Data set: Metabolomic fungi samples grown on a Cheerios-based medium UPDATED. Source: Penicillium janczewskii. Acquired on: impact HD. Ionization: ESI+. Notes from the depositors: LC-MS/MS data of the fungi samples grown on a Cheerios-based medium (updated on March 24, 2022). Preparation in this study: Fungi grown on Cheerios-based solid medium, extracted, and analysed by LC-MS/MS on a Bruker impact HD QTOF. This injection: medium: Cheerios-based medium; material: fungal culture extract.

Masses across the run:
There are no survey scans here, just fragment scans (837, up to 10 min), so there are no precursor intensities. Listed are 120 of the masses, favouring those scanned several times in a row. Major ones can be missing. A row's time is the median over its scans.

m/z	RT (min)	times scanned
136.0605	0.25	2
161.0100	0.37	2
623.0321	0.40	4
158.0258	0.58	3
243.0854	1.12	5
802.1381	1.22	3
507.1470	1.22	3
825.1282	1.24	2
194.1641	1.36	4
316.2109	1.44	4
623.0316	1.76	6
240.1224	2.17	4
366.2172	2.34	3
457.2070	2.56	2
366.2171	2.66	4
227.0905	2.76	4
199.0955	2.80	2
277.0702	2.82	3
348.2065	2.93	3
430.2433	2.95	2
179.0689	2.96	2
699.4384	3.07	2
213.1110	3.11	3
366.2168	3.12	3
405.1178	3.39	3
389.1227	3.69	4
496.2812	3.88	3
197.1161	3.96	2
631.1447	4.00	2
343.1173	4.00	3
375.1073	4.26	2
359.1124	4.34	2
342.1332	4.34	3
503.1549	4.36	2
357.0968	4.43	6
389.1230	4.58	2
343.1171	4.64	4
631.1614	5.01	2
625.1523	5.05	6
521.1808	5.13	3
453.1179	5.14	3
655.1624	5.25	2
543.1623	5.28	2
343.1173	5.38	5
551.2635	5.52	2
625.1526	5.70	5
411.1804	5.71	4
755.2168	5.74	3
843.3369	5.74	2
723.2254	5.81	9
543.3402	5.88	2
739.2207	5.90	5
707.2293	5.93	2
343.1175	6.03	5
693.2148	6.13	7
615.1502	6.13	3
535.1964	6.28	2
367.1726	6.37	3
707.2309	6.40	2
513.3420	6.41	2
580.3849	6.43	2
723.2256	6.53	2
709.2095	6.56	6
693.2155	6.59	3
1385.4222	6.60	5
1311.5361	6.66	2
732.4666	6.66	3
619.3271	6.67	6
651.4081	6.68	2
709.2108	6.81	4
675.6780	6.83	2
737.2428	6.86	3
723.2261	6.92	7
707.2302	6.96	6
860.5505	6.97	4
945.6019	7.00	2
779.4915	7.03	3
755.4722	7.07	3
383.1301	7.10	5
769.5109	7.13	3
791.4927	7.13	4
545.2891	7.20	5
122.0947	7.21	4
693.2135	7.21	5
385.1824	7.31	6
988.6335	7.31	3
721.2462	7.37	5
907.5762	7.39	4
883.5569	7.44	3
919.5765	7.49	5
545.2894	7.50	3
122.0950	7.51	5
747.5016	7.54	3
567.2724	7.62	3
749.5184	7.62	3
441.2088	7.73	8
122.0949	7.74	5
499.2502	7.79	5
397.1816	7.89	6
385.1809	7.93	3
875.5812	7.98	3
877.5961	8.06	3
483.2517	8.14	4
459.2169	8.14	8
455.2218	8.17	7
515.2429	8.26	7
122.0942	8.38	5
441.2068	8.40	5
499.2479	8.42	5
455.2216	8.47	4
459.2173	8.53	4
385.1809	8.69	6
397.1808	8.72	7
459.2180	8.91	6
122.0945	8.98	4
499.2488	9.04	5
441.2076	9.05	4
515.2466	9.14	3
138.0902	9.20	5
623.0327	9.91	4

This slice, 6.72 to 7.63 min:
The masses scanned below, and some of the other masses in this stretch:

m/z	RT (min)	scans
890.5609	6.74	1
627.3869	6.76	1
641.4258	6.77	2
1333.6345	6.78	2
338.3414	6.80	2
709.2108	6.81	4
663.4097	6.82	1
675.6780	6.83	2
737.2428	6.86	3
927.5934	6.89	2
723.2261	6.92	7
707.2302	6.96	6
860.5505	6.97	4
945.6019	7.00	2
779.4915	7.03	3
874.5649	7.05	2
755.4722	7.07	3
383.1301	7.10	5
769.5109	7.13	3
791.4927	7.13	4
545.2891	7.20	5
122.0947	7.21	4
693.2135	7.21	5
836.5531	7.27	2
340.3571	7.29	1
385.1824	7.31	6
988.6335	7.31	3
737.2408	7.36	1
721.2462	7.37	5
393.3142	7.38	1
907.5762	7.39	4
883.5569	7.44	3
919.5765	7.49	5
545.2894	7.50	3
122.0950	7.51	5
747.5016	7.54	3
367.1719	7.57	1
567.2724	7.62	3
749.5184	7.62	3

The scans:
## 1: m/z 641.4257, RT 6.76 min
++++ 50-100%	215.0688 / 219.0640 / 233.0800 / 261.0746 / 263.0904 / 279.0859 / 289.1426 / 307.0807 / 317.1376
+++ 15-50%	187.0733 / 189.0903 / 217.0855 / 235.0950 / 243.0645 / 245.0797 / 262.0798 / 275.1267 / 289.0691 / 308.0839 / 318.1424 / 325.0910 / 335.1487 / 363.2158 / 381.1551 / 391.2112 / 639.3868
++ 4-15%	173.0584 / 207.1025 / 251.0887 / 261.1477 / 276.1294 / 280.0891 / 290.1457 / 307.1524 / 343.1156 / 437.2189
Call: Tentative composition C35H61O10+. Another ion of the same compound would help confirm this.
Peaks:
m/z 363.2158 C21H31O5+
m/z 343.1156 C19H19O6+
m/z 335.1487 C18H23O6+
m/z 325.0910 C15H17O8+
m/z 317.1376 C18H21O5+
m/z 307.1524 C17H23O5+
m/z 307.0807 C15H15O7+
m/z 289.1426 C17H21O4+
m/z 289.0691 C15H13O6+
m/z 279.0859 C14H15O6+
m/z 275.1267 C16H19O4+
m/z 263.0904 C14H15O5+
m/z 261.1477 C16H21O3+
m/z 261.0746 C14H13O5+
m/z 245.0797 C14H13O4+
m/z 243.0645 C14H11O4+
m/z 235.0950 C13H15O4+
m/z 233.0800 C13H13O4+
m/z 219.0640 C12H11O4+
m/z 217.0855 C13H13O3+
m/z 215.0688 C13H11O3+
m/z 207.1025 C12H15O3+
m/z 189.0903 C12H13O2+
m/z 173.0584 C11H9O2+

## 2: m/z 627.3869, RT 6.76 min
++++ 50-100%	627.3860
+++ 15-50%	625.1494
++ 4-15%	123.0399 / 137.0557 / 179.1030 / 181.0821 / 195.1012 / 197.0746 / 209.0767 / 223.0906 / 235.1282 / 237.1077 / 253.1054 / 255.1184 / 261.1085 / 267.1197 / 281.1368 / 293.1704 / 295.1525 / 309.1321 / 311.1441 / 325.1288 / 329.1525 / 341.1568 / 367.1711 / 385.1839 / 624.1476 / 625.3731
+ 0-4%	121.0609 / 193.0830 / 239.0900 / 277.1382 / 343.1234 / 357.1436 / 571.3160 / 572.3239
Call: Tentative composition C35H56NaO8+.
Peaks:
m/z 627.3860 precursor
m/z 367.1711 C17H28NaO7+
m/z 325.1288 C16H21O7+
m/z 293.1704 C15H26NaO4+
m/z 267.1197 C12H20NaO5+
m/z 261.1085 C13H18NaO4+
m/z 255.1184 C11H20NaO5+
m/z 237.1077 C11H18NaO4+
m/z 235.1282 C12H20NaO3+
m/z 209.0767 C9H14NaO4+
m/z 195.1012 C11H15O3+
m/z 193.0830 C9H14NaO3+
m/z 181.0821 C8H14NaO3+
m/z 179.1030 C9H16NaO2+
m/z 121.0609 C6H10NaO+

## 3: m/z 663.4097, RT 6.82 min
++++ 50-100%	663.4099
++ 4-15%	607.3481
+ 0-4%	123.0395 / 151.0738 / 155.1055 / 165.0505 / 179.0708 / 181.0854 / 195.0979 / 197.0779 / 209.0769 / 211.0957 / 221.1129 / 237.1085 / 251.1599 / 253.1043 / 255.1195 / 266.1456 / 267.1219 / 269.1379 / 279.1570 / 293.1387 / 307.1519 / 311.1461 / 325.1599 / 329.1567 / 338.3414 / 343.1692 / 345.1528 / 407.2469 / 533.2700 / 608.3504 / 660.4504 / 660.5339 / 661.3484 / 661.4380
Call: Likely formula C35H60O10 ([M+Na]+, ion C35H60NaO10+). This scan alone may not settle the call.
Peaks:
m/z 663.4099 precursor
m/z 607.3481 C31H52NaO10+
m/z 533.2700 C27H42NaO9+
m/z 343.1692 C24H23O2+
m/z 293.1387 C16H21O5+
m/z 269.1379 C14H21O5+
m/z 267.1219 C14H19O5+
m/z 255.1195 C11H20NaO5+
m/z 253.1043 C11H18NaO5+
m/z 251.1599 C13H24NaO3+
m/z 237.1085 C11H18NaO4+
m/z 221.1129 C11H18NaO3+
m/z 211.0957 C11H15O4+
m/z 209.0769 C9H14NaO4+
m/z 197.0779 C8H14NaO4+
m/z 195.0979 C9H16NaO3+
m/z 181.0854 C10H13O3+
m/z 179.0708 C10H11O3+
m/z 155.1055 C9H15O2+
m/z 151.0738 C7H12NaO2+

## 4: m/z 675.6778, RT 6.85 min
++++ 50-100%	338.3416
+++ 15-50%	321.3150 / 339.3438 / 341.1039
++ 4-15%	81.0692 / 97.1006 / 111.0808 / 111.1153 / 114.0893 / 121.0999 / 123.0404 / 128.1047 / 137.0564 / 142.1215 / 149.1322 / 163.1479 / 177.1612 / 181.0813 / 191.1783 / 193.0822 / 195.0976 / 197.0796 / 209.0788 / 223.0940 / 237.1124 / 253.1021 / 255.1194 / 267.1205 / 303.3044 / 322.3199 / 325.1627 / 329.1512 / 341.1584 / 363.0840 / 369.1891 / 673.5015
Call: Tentative composition C44H87N2O2+.
Peaks:
m/z 338.3416 C22H44NO+
m/z 321.3150 C22H41O+
m/z 303.3044 C22H39+
m/z 191.1783 C14H23+
m/z 163.1479 C12H19+
m/z 149.1322 C11H17+
m/z 142.1215 C8H16NO+
m/z 121.0999 C9H13+
m/z 111.0808 C7H11O+
m/z 97.1006 C7H13+
m/z 81.0692 C6H9+

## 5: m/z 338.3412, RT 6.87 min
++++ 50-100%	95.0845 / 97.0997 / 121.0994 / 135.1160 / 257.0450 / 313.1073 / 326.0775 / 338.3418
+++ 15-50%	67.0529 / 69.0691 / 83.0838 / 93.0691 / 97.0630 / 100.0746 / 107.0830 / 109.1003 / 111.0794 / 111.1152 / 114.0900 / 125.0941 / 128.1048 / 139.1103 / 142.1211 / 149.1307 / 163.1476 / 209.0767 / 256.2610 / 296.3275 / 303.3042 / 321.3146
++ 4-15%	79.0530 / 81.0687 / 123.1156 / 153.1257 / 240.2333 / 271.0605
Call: The ion is C22H44NO+. This scan alone may not settle the call.

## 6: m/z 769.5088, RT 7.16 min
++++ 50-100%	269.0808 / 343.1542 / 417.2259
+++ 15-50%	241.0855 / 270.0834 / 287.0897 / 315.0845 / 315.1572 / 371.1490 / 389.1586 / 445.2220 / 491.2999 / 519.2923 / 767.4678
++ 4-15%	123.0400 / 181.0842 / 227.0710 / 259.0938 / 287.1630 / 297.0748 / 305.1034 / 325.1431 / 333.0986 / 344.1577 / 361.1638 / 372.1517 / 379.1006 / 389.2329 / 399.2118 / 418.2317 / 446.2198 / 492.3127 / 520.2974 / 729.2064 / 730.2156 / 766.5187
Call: Tentative composition C42H73O12+. Another ion of the same compound would help confirm this.
Peaks:
m/z 491.2999 C28H43O7+
m/z 417.2259 C24H33O6+
m/z 399.2118 C31H27+
m/z 389.2329 C23H33O5+
m/z 389.1586 C21H25O7+
m/z 379.1006 C18H19O9+
m/z 371.1490 C21H23O6+
m/z 361.1638 C20H25O6+
m/z 343.1542 C20H23O5+
m/z 333.0986 C17H17O7+
m/z 325.1431 C20H21O4+
m/z 315.1572 C19H23O4+
m/z 315.0845 C17H15O6+
m/z 305.1034 C16H17O6+
m/z 297.0748 C17H13O5+
m/z 287.1630 C18H23O3+
m/z 287.0897 C16H15O5+
m/z 269.0808 C16H13O4+
m/z 241.0855 C15H13O3+
m/z 227.0710 C14H11O3+
m/z 181.0842 C10H13O3+

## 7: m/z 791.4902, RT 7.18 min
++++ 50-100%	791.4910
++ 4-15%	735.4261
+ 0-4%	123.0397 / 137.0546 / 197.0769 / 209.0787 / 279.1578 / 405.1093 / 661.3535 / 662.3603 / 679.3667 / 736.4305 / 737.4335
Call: Tentative composition C42H72NaO12+. This scan alone may not settle the call.
Peaks:
m/z 791.4910 precursor
m/z 735.4261 C38H64NaO12+
m/z 679.3667 C34H56NaO12+
m/z 662.3603 C34H55NaO11+•
m/z 661.3535 C34H54NaO11+
m/z 209.0787 C9H14NaO4+
m/z 197.0769 C8H14NaO4+

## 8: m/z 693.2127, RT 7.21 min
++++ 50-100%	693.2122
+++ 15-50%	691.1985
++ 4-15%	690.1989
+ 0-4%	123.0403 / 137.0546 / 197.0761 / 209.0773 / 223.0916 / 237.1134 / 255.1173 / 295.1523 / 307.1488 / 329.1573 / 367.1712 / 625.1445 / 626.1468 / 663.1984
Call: Formula candidates: C31H37N2O16+ 0.11.

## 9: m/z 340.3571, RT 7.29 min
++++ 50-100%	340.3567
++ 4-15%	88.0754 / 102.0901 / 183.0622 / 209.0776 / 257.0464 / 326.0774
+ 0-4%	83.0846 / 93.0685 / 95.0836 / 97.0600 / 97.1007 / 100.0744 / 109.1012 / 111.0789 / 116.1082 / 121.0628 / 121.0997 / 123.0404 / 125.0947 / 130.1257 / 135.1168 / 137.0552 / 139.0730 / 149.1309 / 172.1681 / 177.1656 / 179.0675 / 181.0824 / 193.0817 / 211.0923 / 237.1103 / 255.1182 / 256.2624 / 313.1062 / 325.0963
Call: Tentative composition C22H46NO+. The call may need more than this one scan.

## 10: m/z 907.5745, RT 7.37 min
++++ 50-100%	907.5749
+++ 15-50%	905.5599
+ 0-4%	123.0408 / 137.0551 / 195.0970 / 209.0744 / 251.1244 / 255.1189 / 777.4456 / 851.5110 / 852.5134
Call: Tentative composition C48H84NaO14+. This scan alone may not settle the call.

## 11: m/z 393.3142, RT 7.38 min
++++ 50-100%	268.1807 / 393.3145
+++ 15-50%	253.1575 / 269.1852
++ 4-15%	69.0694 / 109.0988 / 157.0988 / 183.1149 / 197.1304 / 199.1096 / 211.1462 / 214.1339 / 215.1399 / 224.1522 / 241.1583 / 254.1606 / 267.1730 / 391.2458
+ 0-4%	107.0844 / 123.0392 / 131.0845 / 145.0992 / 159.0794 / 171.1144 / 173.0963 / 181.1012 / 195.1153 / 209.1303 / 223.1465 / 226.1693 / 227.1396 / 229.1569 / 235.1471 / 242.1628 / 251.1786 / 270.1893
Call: Likely formula C28H40O ([M+H]+, ion C28H41O+). This scan alone may not settle the call.
Peaks:
m/z 393.3145 precursor
m/z 268.1807 C19H24O+•
m/z 267.1730 C19H23O+
m/z 253.1575 C18H21O+
m/z 241.1583 C17H21O+
m/z 211.1462 C16H19+
m/z 69.0694 C5H9+

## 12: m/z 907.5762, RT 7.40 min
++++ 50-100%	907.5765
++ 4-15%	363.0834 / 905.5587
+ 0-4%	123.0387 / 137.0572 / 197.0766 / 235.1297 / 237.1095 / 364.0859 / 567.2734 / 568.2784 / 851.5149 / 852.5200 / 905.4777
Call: Likely formula C48H84O14 ([M+Na]+, ion C48H84NaO14+). This scan alone may not settle the call.
Structure candidates for C48H84O14 [M+Na]+, most likely first:
Alborixin, CCC1OC(C2(C)CC(C)C(O)(C3(C)CCC(C(O)C4(O)OC(CC5(O)OC(C(C)C(O)CC6OC(C(C)C(=O)O)C(C)CC6C)CCC5C)C(C)CC4C)O3)O2)CCC1(C)O 0.28
CCC1OC(C2(C)CC(C)C(O)(C3(C)CCC(C(OC)C4(O)OC(CC5(O)OC(C(C)C(O)CC6CCC(C)C(C(C)C(=O)O)O6)CCC5C)C(C)CC4C)O3)O2)CCC1(C)O 0.10
not listed 0.62
Peaks:
m/z 907.5765 precursor
m/z 852.5200 C44H77NaO14+•
m/z 851.5149 C44H76NaO14+
m/z 567.2734 C27H44NaO11+
m/z 237.1095 C11H18NaO4+
m/z 235.1297 C12H20NaO3+
m/z 197.0766 C8H14NaO4+
m/z 137.0572 C6H10NaO2+

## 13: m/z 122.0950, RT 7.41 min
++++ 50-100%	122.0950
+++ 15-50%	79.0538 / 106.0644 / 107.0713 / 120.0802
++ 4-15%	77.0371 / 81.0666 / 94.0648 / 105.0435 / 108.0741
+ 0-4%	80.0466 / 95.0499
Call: Mass differences fit C2H7N to 77.0371. By mass alone: 120.0802 C8H10N+, 106.0644 C7H8N+, 94.0648 C6H8N+, 79.0538 C6H7+. Possible markers: 120.0802 (phenylalanine immonium).

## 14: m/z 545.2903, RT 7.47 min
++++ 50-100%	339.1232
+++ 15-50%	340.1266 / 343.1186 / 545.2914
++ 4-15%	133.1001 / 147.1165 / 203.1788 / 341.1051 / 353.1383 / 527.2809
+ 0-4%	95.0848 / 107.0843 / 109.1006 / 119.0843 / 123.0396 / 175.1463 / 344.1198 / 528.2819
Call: Mass differences fit H2O to 527.2809. By mass alone: 147.1165 C11H15+. Formula candidates: C29H46NaO6S+ 0.26.

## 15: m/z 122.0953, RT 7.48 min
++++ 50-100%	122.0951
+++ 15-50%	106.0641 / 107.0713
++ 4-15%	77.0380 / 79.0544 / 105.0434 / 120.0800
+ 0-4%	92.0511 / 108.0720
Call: Likely formula C8H11N ([M+H]+, ion C8H12N+).

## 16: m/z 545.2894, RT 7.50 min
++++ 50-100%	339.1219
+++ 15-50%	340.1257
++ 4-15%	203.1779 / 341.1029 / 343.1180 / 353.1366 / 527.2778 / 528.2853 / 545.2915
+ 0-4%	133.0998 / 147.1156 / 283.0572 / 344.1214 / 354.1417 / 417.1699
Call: Mass differences fit H2O to 527.2778. Formula candidates: C29H46NaO6S+ 0.08.

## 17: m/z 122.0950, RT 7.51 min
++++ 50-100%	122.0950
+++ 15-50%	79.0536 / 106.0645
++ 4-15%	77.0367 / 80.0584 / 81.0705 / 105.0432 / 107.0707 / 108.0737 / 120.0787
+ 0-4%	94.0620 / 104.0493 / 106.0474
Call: Mass differences fit C2H7N to 77.0367. By mass alone: 107.0707 C4H11O3+, 106.0645 C7H8N+, 79.0536 C6H7+.

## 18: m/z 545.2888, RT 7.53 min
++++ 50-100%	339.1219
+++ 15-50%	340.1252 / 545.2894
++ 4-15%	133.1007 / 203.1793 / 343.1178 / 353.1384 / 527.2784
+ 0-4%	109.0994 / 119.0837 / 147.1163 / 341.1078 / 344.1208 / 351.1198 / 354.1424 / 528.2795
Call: Mass differences fit H2O to 527.2784. Formula candidates: C32H42NaO6+ 0.31.

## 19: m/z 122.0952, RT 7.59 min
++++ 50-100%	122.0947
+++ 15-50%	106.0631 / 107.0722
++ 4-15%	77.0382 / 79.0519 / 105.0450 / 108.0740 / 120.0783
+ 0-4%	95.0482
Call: Mass differences fit C2H7N to 77.0382. By mass alone: 77.0382 C6H5+.

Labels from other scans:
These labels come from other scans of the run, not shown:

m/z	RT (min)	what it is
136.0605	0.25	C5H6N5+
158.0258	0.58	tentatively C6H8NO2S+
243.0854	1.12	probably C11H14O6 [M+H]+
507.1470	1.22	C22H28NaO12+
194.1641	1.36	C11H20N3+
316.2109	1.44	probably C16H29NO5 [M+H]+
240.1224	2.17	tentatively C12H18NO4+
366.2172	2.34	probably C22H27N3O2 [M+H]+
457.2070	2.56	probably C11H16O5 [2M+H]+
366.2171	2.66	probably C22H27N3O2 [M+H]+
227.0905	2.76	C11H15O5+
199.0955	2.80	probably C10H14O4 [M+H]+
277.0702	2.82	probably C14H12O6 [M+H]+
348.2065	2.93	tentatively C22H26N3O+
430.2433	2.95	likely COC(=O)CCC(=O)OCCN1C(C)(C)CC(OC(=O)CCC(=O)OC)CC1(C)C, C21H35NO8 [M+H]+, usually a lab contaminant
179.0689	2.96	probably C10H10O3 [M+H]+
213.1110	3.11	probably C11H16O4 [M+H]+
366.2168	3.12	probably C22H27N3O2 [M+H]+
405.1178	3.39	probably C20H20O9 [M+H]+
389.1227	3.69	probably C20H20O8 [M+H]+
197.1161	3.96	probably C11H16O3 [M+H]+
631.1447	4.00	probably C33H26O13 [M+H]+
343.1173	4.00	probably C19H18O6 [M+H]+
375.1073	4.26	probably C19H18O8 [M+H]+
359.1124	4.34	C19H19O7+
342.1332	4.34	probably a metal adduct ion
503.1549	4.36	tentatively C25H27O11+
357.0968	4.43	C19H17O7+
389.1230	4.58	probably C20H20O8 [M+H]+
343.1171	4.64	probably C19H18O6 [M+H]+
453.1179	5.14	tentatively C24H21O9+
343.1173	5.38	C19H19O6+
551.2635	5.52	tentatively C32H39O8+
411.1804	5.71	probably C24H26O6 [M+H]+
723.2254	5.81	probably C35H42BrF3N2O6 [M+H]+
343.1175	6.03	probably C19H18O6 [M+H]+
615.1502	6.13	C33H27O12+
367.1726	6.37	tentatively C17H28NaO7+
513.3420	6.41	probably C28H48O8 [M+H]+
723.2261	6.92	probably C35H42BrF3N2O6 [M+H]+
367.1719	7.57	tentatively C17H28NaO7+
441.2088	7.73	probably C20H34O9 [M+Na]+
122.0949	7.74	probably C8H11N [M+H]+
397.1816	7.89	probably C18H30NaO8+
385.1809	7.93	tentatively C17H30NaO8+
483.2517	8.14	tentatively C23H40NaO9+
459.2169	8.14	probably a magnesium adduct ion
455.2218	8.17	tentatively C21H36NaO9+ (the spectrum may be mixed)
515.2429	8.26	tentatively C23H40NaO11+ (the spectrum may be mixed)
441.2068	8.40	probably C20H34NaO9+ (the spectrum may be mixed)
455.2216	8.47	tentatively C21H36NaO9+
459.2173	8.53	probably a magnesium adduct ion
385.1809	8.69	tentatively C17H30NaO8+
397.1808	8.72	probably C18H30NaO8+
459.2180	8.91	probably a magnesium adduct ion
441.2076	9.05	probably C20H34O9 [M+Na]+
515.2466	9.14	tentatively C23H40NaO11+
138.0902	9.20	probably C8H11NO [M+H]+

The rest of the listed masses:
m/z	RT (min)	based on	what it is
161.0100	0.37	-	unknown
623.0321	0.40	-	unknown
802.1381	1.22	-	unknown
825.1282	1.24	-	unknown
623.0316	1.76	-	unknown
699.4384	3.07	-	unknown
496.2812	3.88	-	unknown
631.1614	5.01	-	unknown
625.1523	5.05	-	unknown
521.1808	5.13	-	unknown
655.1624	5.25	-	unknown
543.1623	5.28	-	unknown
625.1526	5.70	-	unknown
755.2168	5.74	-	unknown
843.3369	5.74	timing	probably [2M+Na]+ of the molecule that gives 411.1804 (C24H26O6)
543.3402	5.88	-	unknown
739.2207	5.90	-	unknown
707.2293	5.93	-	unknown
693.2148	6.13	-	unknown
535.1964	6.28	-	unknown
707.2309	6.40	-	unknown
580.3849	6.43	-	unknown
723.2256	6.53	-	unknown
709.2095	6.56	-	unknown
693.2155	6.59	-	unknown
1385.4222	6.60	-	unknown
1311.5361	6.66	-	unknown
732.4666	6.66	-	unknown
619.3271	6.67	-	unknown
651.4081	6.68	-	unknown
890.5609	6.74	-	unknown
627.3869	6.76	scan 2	tentatively C35H56NaO8+
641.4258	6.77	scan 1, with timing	probably [M+H]+ of the molecule that gives 663.4097 (C35H60O10)
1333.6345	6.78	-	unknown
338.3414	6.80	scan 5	probably C22H44NO+
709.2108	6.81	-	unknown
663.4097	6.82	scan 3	probably C35H60O10 [M+Na]+
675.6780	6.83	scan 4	tentatively C44H87N2O2+
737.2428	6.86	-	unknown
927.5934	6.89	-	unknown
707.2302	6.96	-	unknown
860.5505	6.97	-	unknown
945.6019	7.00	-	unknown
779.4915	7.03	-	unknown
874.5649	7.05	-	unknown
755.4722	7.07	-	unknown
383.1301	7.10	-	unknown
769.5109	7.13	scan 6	tentatively C42H73O12+
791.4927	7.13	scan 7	tentatively C42H72NaO12+
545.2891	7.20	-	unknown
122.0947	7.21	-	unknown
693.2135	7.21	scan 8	unknown
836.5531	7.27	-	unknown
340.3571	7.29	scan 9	tentatively C22H46NO+
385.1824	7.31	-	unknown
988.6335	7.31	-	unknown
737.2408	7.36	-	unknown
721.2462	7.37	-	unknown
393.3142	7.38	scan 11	probably C28H40O [M+H]+
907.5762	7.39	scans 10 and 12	probably C48H84O14 [M+Na]+
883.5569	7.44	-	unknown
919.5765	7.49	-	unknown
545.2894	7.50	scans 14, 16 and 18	unknown
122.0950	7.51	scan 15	probably C8H11N [M+H]+
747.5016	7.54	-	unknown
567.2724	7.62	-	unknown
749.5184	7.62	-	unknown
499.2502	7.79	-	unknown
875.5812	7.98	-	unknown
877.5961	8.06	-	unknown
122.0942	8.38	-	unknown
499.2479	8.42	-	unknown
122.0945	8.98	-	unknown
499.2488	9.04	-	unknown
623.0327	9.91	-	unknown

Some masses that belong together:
- At 5.71 min, 2 masses probably come from one molecule, C24H26O6: 411.1804 [M+H]+ and 843.3369 [2M+Na]+.
- At 6.82 min, 2 masses probably come from one molecule, C35H60O10: 663.4097 [M+Na]+ and 641.4258 [M+H]+.